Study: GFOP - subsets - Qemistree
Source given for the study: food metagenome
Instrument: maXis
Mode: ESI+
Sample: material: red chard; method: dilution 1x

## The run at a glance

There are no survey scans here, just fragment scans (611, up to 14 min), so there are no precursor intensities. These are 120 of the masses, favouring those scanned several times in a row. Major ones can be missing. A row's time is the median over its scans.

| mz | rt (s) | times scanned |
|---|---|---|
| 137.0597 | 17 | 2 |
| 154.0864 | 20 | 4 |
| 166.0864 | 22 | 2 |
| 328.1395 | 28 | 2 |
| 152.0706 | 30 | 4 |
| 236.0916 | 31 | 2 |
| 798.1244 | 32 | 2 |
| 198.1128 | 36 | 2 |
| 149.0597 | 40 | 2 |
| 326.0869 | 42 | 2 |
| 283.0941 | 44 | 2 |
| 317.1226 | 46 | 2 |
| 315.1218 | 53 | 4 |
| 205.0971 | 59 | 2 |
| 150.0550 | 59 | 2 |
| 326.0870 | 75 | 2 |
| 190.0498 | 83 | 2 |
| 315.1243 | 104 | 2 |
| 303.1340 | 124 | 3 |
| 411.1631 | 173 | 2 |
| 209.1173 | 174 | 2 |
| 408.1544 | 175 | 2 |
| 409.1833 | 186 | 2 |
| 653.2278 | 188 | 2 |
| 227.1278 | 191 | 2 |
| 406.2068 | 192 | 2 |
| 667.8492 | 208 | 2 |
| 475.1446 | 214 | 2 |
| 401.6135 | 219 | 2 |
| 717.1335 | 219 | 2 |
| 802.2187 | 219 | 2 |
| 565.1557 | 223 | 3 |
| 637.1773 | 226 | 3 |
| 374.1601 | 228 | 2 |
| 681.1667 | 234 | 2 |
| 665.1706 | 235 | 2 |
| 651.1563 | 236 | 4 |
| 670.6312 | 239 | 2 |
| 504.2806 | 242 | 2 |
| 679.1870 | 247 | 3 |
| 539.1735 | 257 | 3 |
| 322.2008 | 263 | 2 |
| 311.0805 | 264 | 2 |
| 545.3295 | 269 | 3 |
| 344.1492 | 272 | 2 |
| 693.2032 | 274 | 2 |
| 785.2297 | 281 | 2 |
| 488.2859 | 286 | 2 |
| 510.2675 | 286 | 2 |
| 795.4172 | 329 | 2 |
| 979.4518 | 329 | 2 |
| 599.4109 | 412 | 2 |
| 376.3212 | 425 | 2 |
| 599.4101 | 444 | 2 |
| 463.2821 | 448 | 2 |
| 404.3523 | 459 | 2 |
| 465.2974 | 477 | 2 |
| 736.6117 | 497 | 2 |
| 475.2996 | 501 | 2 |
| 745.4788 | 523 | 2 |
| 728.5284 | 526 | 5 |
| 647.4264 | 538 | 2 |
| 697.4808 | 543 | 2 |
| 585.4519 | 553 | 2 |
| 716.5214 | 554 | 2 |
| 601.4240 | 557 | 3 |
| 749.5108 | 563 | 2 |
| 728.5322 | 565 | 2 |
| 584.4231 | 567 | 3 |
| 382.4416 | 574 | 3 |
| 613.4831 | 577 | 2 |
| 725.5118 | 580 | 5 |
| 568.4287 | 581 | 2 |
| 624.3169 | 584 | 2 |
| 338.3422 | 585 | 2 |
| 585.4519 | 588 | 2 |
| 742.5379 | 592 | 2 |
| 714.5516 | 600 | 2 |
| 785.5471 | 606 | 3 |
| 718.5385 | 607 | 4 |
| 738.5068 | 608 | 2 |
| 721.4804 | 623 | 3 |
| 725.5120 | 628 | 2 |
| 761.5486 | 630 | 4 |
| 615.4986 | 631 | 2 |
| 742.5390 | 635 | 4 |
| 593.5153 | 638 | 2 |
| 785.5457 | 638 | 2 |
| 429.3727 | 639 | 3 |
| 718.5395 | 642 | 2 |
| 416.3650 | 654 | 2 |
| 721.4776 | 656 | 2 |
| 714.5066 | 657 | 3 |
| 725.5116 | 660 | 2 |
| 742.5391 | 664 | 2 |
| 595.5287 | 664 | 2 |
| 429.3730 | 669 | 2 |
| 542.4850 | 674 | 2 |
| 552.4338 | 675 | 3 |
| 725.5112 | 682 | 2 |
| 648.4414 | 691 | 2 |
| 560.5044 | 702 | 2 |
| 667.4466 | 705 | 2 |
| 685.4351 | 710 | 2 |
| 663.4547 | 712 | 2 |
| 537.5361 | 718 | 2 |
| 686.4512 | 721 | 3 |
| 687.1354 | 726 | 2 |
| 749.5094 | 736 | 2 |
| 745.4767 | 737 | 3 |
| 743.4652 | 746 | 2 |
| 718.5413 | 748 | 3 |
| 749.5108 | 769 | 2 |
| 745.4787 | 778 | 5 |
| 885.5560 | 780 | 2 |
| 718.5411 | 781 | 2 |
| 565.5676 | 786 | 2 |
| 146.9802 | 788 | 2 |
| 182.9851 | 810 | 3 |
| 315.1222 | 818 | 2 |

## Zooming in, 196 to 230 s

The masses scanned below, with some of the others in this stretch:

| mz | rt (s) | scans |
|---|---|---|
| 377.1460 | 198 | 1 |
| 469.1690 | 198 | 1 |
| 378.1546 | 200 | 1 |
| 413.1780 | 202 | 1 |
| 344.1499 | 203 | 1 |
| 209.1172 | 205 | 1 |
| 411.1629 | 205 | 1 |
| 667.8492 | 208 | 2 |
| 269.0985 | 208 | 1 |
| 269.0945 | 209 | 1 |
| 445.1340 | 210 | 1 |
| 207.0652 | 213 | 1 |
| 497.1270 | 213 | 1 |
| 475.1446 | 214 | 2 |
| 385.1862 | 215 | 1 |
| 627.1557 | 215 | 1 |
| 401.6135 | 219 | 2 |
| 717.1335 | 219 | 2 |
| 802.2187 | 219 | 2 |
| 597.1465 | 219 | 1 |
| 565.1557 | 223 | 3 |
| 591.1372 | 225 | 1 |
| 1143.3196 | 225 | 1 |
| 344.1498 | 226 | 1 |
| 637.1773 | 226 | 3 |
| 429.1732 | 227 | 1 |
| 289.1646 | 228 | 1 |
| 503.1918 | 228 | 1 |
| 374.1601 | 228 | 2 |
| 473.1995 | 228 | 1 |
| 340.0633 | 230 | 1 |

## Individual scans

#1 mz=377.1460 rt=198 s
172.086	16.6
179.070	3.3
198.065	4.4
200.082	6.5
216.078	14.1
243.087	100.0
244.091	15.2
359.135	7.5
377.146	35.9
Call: [M+H]+ of C17H20N4O6. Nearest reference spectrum Riboflavin, Cc1cc2nc3c(=O)[nH]c(=O)nc-3n(CC(O)C(O)C(O)CO)c2cc1C; the fit is partial, so an isomer is as likely. Compound class: Organoheterocyclic compounds / Pteridines and derivatives.
Assigned peaks:
  198.065 C11H8N3O+
  200.082 C11H10N3O+
  359.135 C17H19N4O5+ (H2O lost)
  377.146 C17H21N4O6+ (precursor)

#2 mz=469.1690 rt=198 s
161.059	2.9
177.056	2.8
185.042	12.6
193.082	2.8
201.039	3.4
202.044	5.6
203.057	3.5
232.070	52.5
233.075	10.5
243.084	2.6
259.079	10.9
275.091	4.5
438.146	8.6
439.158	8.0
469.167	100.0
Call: Ion formula probably C20H30NaO11+. Another ion of the same compound would help confirm this.

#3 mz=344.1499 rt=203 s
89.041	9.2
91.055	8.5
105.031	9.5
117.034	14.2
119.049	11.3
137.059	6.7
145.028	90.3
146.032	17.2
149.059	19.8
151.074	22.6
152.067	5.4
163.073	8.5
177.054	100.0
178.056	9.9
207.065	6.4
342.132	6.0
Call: The ion is C19H22NO5+. Estimated probability 1.00. Class: Cinnamic acids and derivatives.
Assigned peaks:
  91.055 C7H7+
  117.034 C8H5O+
  119.049 C8H7O+
  137.059 C8H9O2+
  145.028 C9H5O2+
  149.059 C9H9O2+
  177.054 C10H9O3+
  207.065 C11H11O4+

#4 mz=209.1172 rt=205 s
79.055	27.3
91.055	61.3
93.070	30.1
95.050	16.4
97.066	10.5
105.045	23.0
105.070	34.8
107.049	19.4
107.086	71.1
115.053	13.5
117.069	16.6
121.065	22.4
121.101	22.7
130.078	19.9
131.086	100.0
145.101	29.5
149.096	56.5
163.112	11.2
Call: The ion is C12H17O3+. Estimated probability 1.00.
Assigned peaks:
  79.055 C6H7+
  91.055 C7H7+
  93.070 C7H9+
  97.066 C6H9O+
  105.070 C8H9+
  107.049 C7H7O+
  107.086 C8H11+
  121.065 C8H9O+ (C4H8O2 lost)
  121.101 C9H13+ (C3H4O3 lost)
  130.078 C10H10+•
  131.086 C10H11+ (C2H6O3 lost)
  145.101 C11H13+ (CH2O2 + H2O lost)
  149.096 C10H13O+ (C2H4O2 lost)
  163.112 C11H15O+ (CH2O2 lost)

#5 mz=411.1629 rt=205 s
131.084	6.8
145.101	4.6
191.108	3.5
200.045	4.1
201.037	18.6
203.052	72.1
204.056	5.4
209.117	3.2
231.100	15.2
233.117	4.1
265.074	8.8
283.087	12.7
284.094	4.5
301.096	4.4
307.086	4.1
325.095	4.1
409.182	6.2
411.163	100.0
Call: Neutral losses: C6H12O6 to 231.100. Low-mass fragments fit 145.101 C11H13+.

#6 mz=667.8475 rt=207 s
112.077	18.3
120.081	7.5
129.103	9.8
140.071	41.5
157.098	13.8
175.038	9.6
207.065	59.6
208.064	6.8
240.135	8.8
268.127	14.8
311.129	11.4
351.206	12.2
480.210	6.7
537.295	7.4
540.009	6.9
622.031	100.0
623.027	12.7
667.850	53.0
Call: Low-mass fragments fit 140.071 C7H10NO2+, 129.103 C6H13N2O+, 120.081 C8H10N+.

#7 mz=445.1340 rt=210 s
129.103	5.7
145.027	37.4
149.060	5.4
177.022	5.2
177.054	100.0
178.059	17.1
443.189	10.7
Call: Likely formula C19H24O12 ([M+H]+, ion C19H25O12+). Another ion of the same compound would help confirm this. Estimated probability 0.74.
Assigned peaks:
  149.060 C9H9O2+
  177.054 C10H9O3+

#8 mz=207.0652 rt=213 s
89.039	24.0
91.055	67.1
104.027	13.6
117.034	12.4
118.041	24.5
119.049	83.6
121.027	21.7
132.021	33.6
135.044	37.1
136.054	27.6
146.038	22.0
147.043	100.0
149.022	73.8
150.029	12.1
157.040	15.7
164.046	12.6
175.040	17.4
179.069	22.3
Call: [M+H-H2O]+ of C11H12O5, probably Sinapic acid, COc1cc(C=CC(=O)O)cc(OC)c1O. Estimated probability 0.82. Class: Cinnamic acids and derivatives.
Assigned peaks:
  89.039 C7H5+
  91.055 C7H7+ benzyl/tropylium
  104.027 C7H4O+•
  117.034 C8H5O+ (C3H6O3 lost)
  118.041 C8H6O+•
  119.049 C8H7O+ (C3H4O3 lost)
  135.044 C8H7O2+ (C3H4O2 lost)
  147.043 C9H7O2+ coumaroyl acylium
  149.022 C8H5O3+ (C3H6O lost)
  175.040 C10H7O3+ (CH4O lost)
Ranked candidates for C11H12O5 [M+H-H2O]+:
  Sinapic acid, COc1cc(C=CC(=O)O)cc(OC)c1O, p=82%
  other, p=18%

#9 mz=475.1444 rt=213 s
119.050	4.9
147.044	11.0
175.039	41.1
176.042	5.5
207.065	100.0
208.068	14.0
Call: The ion is C20H27O13+. Estimated probability 0.98. Class: Organooxygen compounds.
Assigned peaks:
  119.050 C8H7O+
  147.044 C9H7O2+
  175.039 C10H7O3+
  207.065 C11H11O4+

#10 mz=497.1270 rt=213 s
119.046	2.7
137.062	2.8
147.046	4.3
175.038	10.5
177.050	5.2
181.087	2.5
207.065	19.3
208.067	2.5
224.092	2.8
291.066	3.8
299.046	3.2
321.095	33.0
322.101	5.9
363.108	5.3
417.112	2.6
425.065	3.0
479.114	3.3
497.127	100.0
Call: Likely formula C20H26O13 ([M+Na]+, ion C20H26NaO13+). Estimated probability 0.93. Class: Organooxygen compounds.
Assigned peaks:
  119.046 C6H8NaO+
  175.038 C10H7O3+
  207.065 C11H11O4+
  291.066 C18H11O4+
  321.095 C14H18NaO7+
  363.108 C18H19O8+
  479.114 C20H24NaO12+ (H2O lost)
  497.127 C20H26NaO13+ (precursor)
Ranked candidates for C20H26O13 [M+Na]+:
  COc1cc(C=CC(=O)OCC(O)COC2OC(C(=O)O)C(O)C(O)C2O)cc(OC)c1O (in silico), p=13%
  other, p=87%

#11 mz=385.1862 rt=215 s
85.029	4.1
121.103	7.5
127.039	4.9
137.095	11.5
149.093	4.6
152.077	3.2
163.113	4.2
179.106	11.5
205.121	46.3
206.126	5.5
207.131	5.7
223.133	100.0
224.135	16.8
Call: Likely formula C19H28O8 ([M+H]+, ion C19H29O8+). A better scan would help confirm this. Estimated probability 0.91.
Assigned peaks:
  85.029 C4H5O2+
  127.039 C6H7O3+
  137.095 C9H13O+
  163.113 C11H15O+
  179.106 C11H15O2+
  205.121 C13H17O2+
  223.133 C13H19O3+
Ranked candidates for C19H28O8 [M+H]+:
  CC1=CC(=O)CC(C)(C)C1C=CC(=O)COC1OC(CO)C(O)C(O)C1O (in silico), p=9%
  Excoecarioside B, CC1C=CC2(O1)C(COC1OC(CO)C(O)C(O)C1O)=CC(=O)CC2(C)C, p=6%
  other, p=85%

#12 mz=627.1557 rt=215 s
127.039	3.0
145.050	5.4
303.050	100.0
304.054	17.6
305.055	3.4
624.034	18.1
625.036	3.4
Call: The ion is C27H31O17+. Estimated probability 0.99. Class: Flavonoids.
Assigned peaks:
  145.050 C6H9O4+
  303.050 C15H11O7+
Ranked candidates:
  Delphinidin 3,5-diglucoside, OCC1OC(Oc2cc3c(OC4OC(CO)C(O)C(O)C4O)cc(O)cc3[o+]c2-c2cc(O)c(O)c(O)c2)C(O)C(O)C1O as [M]+, p=18%
  q-Gal-glu, O=c1c(OC2OC(CO)C(O)C(O)C2O)c(-c2ccc(O)c(O)c2)oc2cc(OC3OC(CO)C(O)C(O)C3O)cc(O)c12 as [M+H]+, p=8%
  other, p=74%

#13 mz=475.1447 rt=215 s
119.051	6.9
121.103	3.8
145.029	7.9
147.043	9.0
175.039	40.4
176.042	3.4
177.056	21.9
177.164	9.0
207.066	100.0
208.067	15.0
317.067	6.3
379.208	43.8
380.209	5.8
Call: Comes out with scan 10, and together they fit one molecule, C20H26O13, as [M+Na]+ there and [M+H]+ here. The ion is then C20H27O13+.
Assigned peaks:
  145.029 C9H5O2+
  175.039 C10H7O3+
  177.164 C13H21+
  207.066 C11H11O4+

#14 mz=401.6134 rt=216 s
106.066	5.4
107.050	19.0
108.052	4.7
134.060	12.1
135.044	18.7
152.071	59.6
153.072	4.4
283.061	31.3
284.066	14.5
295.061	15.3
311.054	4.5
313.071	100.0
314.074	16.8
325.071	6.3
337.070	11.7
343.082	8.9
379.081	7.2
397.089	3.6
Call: Low-mass fragments fit 152.071 C8H10NO2+, 107.050 C7H7O+.

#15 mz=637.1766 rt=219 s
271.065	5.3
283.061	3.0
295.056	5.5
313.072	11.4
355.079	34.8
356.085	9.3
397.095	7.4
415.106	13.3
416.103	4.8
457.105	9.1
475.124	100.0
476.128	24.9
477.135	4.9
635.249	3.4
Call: Neutral losses: C6H10O5 to 475.124, C12H20O10 to 313.072.

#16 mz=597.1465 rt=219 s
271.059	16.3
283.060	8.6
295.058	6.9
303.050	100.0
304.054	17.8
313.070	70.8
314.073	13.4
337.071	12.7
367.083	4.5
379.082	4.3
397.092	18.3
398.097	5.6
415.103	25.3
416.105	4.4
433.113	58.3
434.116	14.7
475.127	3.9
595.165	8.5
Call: The ion is C26H29O16+. Estimated probability 0.97. Class: Flavonoids.
Assigned peaks:
  283.060 C16H11O5+
  303.050 C15H11O7+
  313.070 C17H13O6+
  337.071 C19H13O6+
  397.092 C21H17O8+
  415.103 C21H19O9+
  433.113 C21H21O10+

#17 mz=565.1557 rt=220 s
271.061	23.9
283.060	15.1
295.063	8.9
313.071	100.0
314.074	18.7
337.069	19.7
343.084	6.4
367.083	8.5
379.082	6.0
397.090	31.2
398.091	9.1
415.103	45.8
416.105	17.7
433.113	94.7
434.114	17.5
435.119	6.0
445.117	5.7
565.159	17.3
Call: Likely formula C26H28O14 ([M+H]+, ion C26H29O14+). Estimated probability 0.99. Class: Flavonoids.
Assigned peaks:
  271.061 C15H11O5+
  283.060 C16H11O5+
  313.071 C17H13O6+
  415.103 C21H19O9+
  433.113 C21H21O10+
  565.159 C26H29O14+ (precursor)
Ranked candidates for C26H28O14 [M+H]+:
  Isovitexin 2''-O-arabinoside, O=c1cc(-c2ccc(O)cc2)oc2cc(O)c(C3OC(CO)C(O)C(O)C3OC3OCC(O)C(O)C3O)c(O)c12, p=10%
  O=c1cc(-c2ccc(O)cc2)oc2c(C3OC(CO)C(O)C(O)C3OC3OCC(O)C(O)C3O)c(O)cc(O)c12, p=6%
  O=c1cc(-c2ccc(O)cc2)oc2c(C3OC(CO)C(O)C(O)C3OC3OC(CO)C(O)C3O)c(O)cc(O)c12, p=4%
  other, p=80%

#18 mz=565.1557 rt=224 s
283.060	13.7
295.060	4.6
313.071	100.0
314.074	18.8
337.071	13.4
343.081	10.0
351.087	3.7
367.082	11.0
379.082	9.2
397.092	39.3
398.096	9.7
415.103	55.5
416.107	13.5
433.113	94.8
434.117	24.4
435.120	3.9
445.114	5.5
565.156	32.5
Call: The ion is C26H29O14+. Estimated probability 1.00. Class: Flavonoids.
Assigned peaks:
  283.060 C16H11O5+
  295.060 C17H11O5+
  313.071 C17H13O6+
  337.071 C19H13O6+
  343.081 C18H15O7+
  367.082 C20H15O7+
  397.092 C21H17O8+
  415.103 C21H19O9+
  433.113 C21H21O10+
  445.114 C22H21O10+
  565.156 C26H29O14+ (precursor)

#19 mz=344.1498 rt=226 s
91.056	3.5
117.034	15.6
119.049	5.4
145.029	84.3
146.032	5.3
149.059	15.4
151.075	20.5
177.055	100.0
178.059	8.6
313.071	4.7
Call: [M+H]+ of n-feruloyl-3-methoxytyramine (C19H21NO5); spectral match. c1(OC)cc(CCN=C(O)C=Cc2ccc(O)c(OC)c2)ccc1O. Compound class: Cinnamic acids and derivatives.
Assigned peaks:
  117.034 C8H5O+
  119.049 C8H7O+
  145.029 C9H5O2+
  149.059 C9H9O2+
  151.075 C9H11O2+
  177.055 C10H9O3+

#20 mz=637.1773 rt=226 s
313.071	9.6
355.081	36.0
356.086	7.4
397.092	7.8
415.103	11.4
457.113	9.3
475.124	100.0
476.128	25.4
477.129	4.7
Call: Likely formula C29H32O16 ([M+H]+, ion C29H33O16+). Estimated probability 0.99. Class: Flavonoids.
Assigned peaks:
  313.071 C17H13O6+
  355.081 C19H15O7+
  397.092 C21H17O8+
  415.103 C21H19O9+
  457.113 C23H21O10+
  475.124 C23H23O11+

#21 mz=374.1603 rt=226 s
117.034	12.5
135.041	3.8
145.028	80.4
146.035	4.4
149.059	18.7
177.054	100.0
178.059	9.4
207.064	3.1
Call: The ion is C20H24NO6+. Estimated probability 0.99. Class: Cinnamic acids and derivatives.
Assigned peaks:
  117.034 C8H5O+
  145.028 C9H5O2+
  149.059 C9H9O2+
  177.054 C10H9O3+

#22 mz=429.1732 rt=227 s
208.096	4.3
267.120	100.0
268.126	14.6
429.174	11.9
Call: Likely formula C18H30O10 ([M+Na]+, ion C18H30NaO10+). A better scan would help confirm this. Estimated probability 0.89.
Assigned peaks:
  267.120 C12H20NaO5+
  429.174 C18H30NaO10+ (precursor)

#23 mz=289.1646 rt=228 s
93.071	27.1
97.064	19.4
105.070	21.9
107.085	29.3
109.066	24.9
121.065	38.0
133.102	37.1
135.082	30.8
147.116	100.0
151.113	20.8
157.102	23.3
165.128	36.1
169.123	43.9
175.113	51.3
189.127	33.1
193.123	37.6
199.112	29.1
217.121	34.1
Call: Likely formula C14H24O6 ([M+H]+, ion C14H25O6+). Estimated probability 0.99.
Assigned peaks:
  93.071 C7H9+
  97.064 C6H9O+
  105.070 C8H9+
  107.085 C8H11+
  109.066 C7H9O+
  121.065 C8H9O+
  133.102 C10H13+
  147.116 C11H15+
  151.113 C10H15O+
  157.102 C12H13+
  165.128 C11H17O+
  169.123 C10H17O2+
  175.113 C12H15O+
  189.127 C13H17O+
  193.123 C12H17O2+
  199.112 C14H15O+
  217.121 C14H17O2+
Ranked candidates for C14H24O6 [M+H]+:
  3,10-dihydroxy-4,9-dimethyldodec-6-enedioic acid, CC(CC=CCC(C)C(O)CC(=O)O)C(O)CC(=O)O, p=48%
  other, p=52%

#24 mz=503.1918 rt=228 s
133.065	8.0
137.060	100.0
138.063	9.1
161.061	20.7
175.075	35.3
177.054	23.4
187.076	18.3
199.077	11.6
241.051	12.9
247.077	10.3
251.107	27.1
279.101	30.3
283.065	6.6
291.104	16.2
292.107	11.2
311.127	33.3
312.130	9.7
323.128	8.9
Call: The ion is C26H31O10+. Estimated probability 1.00. Class: 2-arylbenzofuran flavonoids.
Assigned peaks:
  133.065 C9H9O+
  137.060 C8H9O2+
  175.075 C11H11O2+
  177.054 C10H9O3+
  187.076 C12H11O2+
  251.107 C17H15O2+
  279.101 C18H15O3+
  283.065 C9H15O10+
  311.127 C19H19O4+
  323.128 C20H19O4+

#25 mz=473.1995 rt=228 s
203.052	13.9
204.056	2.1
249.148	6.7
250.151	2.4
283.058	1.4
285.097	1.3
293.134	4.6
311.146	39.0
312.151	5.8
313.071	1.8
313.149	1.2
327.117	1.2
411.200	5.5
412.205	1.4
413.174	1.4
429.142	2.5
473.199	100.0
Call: Likely formula C20H34O11 ([M+Na]+, ion C20H34NaO11+). Estimated probability 0.95.
Assigned peaks:
  203.052 C6H12NaO6+
  249.148 C15H21O3+
  311.146 C14H24NaO6+
  411.200 C19H32NaO8+ (CH2O3 lost)
  473.199 C20H34NaO11+ (precursor)
Ranked candidates for C20H34O11 [M+Na]+:
  CC(CC=CCC(C)C(CC(=O)O)OC1OC(CO)C(O)C(O)C1O)C(O)CC(=O)O, p=10%
  other, p=90%

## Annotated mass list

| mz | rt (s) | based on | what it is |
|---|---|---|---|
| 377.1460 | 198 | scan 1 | tentatively Riboflavin or an isomer, C17H20N4O6 [M+H]+ |
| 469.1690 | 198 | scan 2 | tentatively C20H30NaO11+ |
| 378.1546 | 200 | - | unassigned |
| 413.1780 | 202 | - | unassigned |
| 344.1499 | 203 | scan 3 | C19H22NO5+ |
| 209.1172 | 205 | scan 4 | C12H17O3+ |
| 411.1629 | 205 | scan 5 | unassigned |
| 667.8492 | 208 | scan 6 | unassigned |
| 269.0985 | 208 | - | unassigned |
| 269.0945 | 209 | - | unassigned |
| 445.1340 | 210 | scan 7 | probably C19H24O12 [M+H]+ |
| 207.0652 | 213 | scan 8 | likely Sinapic acid, C11H12O5 [M+H-H2O]+ |
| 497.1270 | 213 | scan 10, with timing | probably [M+Na]+ of the molecule that gives 475.1446 (C20H26O13) |
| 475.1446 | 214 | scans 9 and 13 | probably C20H26O13 [M+H]+ |
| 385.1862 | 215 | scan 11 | probably C19H28O8 [M+H]+ |
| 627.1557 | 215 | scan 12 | C27H31O17+ |
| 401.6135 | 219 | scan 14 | unassigned |
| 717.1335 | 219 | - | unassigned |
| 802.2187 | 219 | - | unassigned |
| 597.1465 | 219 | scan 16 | C26H29O16+ |
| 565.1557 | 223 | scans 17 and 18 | probably C26H28O14 [M+H]+ |
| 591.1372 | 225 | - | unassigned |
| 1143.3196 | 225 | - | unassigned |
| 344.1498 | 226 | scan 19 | putatively n-feruloyl-3-methoxytyramine, C19H21NO5 [M+H]+ |
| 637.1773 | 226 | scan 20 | probably C29H32O16 [M+H]+ |
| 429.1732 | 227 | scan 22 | probably C18H30O10 [M+Na]+ |
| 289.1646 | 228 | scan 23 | probably C14H24O6 [M+H]+ |
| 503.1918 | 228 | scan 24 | C26H31O10+ |
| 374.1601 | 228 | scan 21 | C20H24NO6+ |
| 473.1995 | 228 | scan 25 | probably C20H34O11 [M+Na]+ |
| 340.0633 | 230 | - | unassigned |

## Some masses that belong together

- At 214 s, 2 masses probably come from one molecule, C20H26O13: 475.1446 [M+H]+ and 497.1270 [M+Na]+.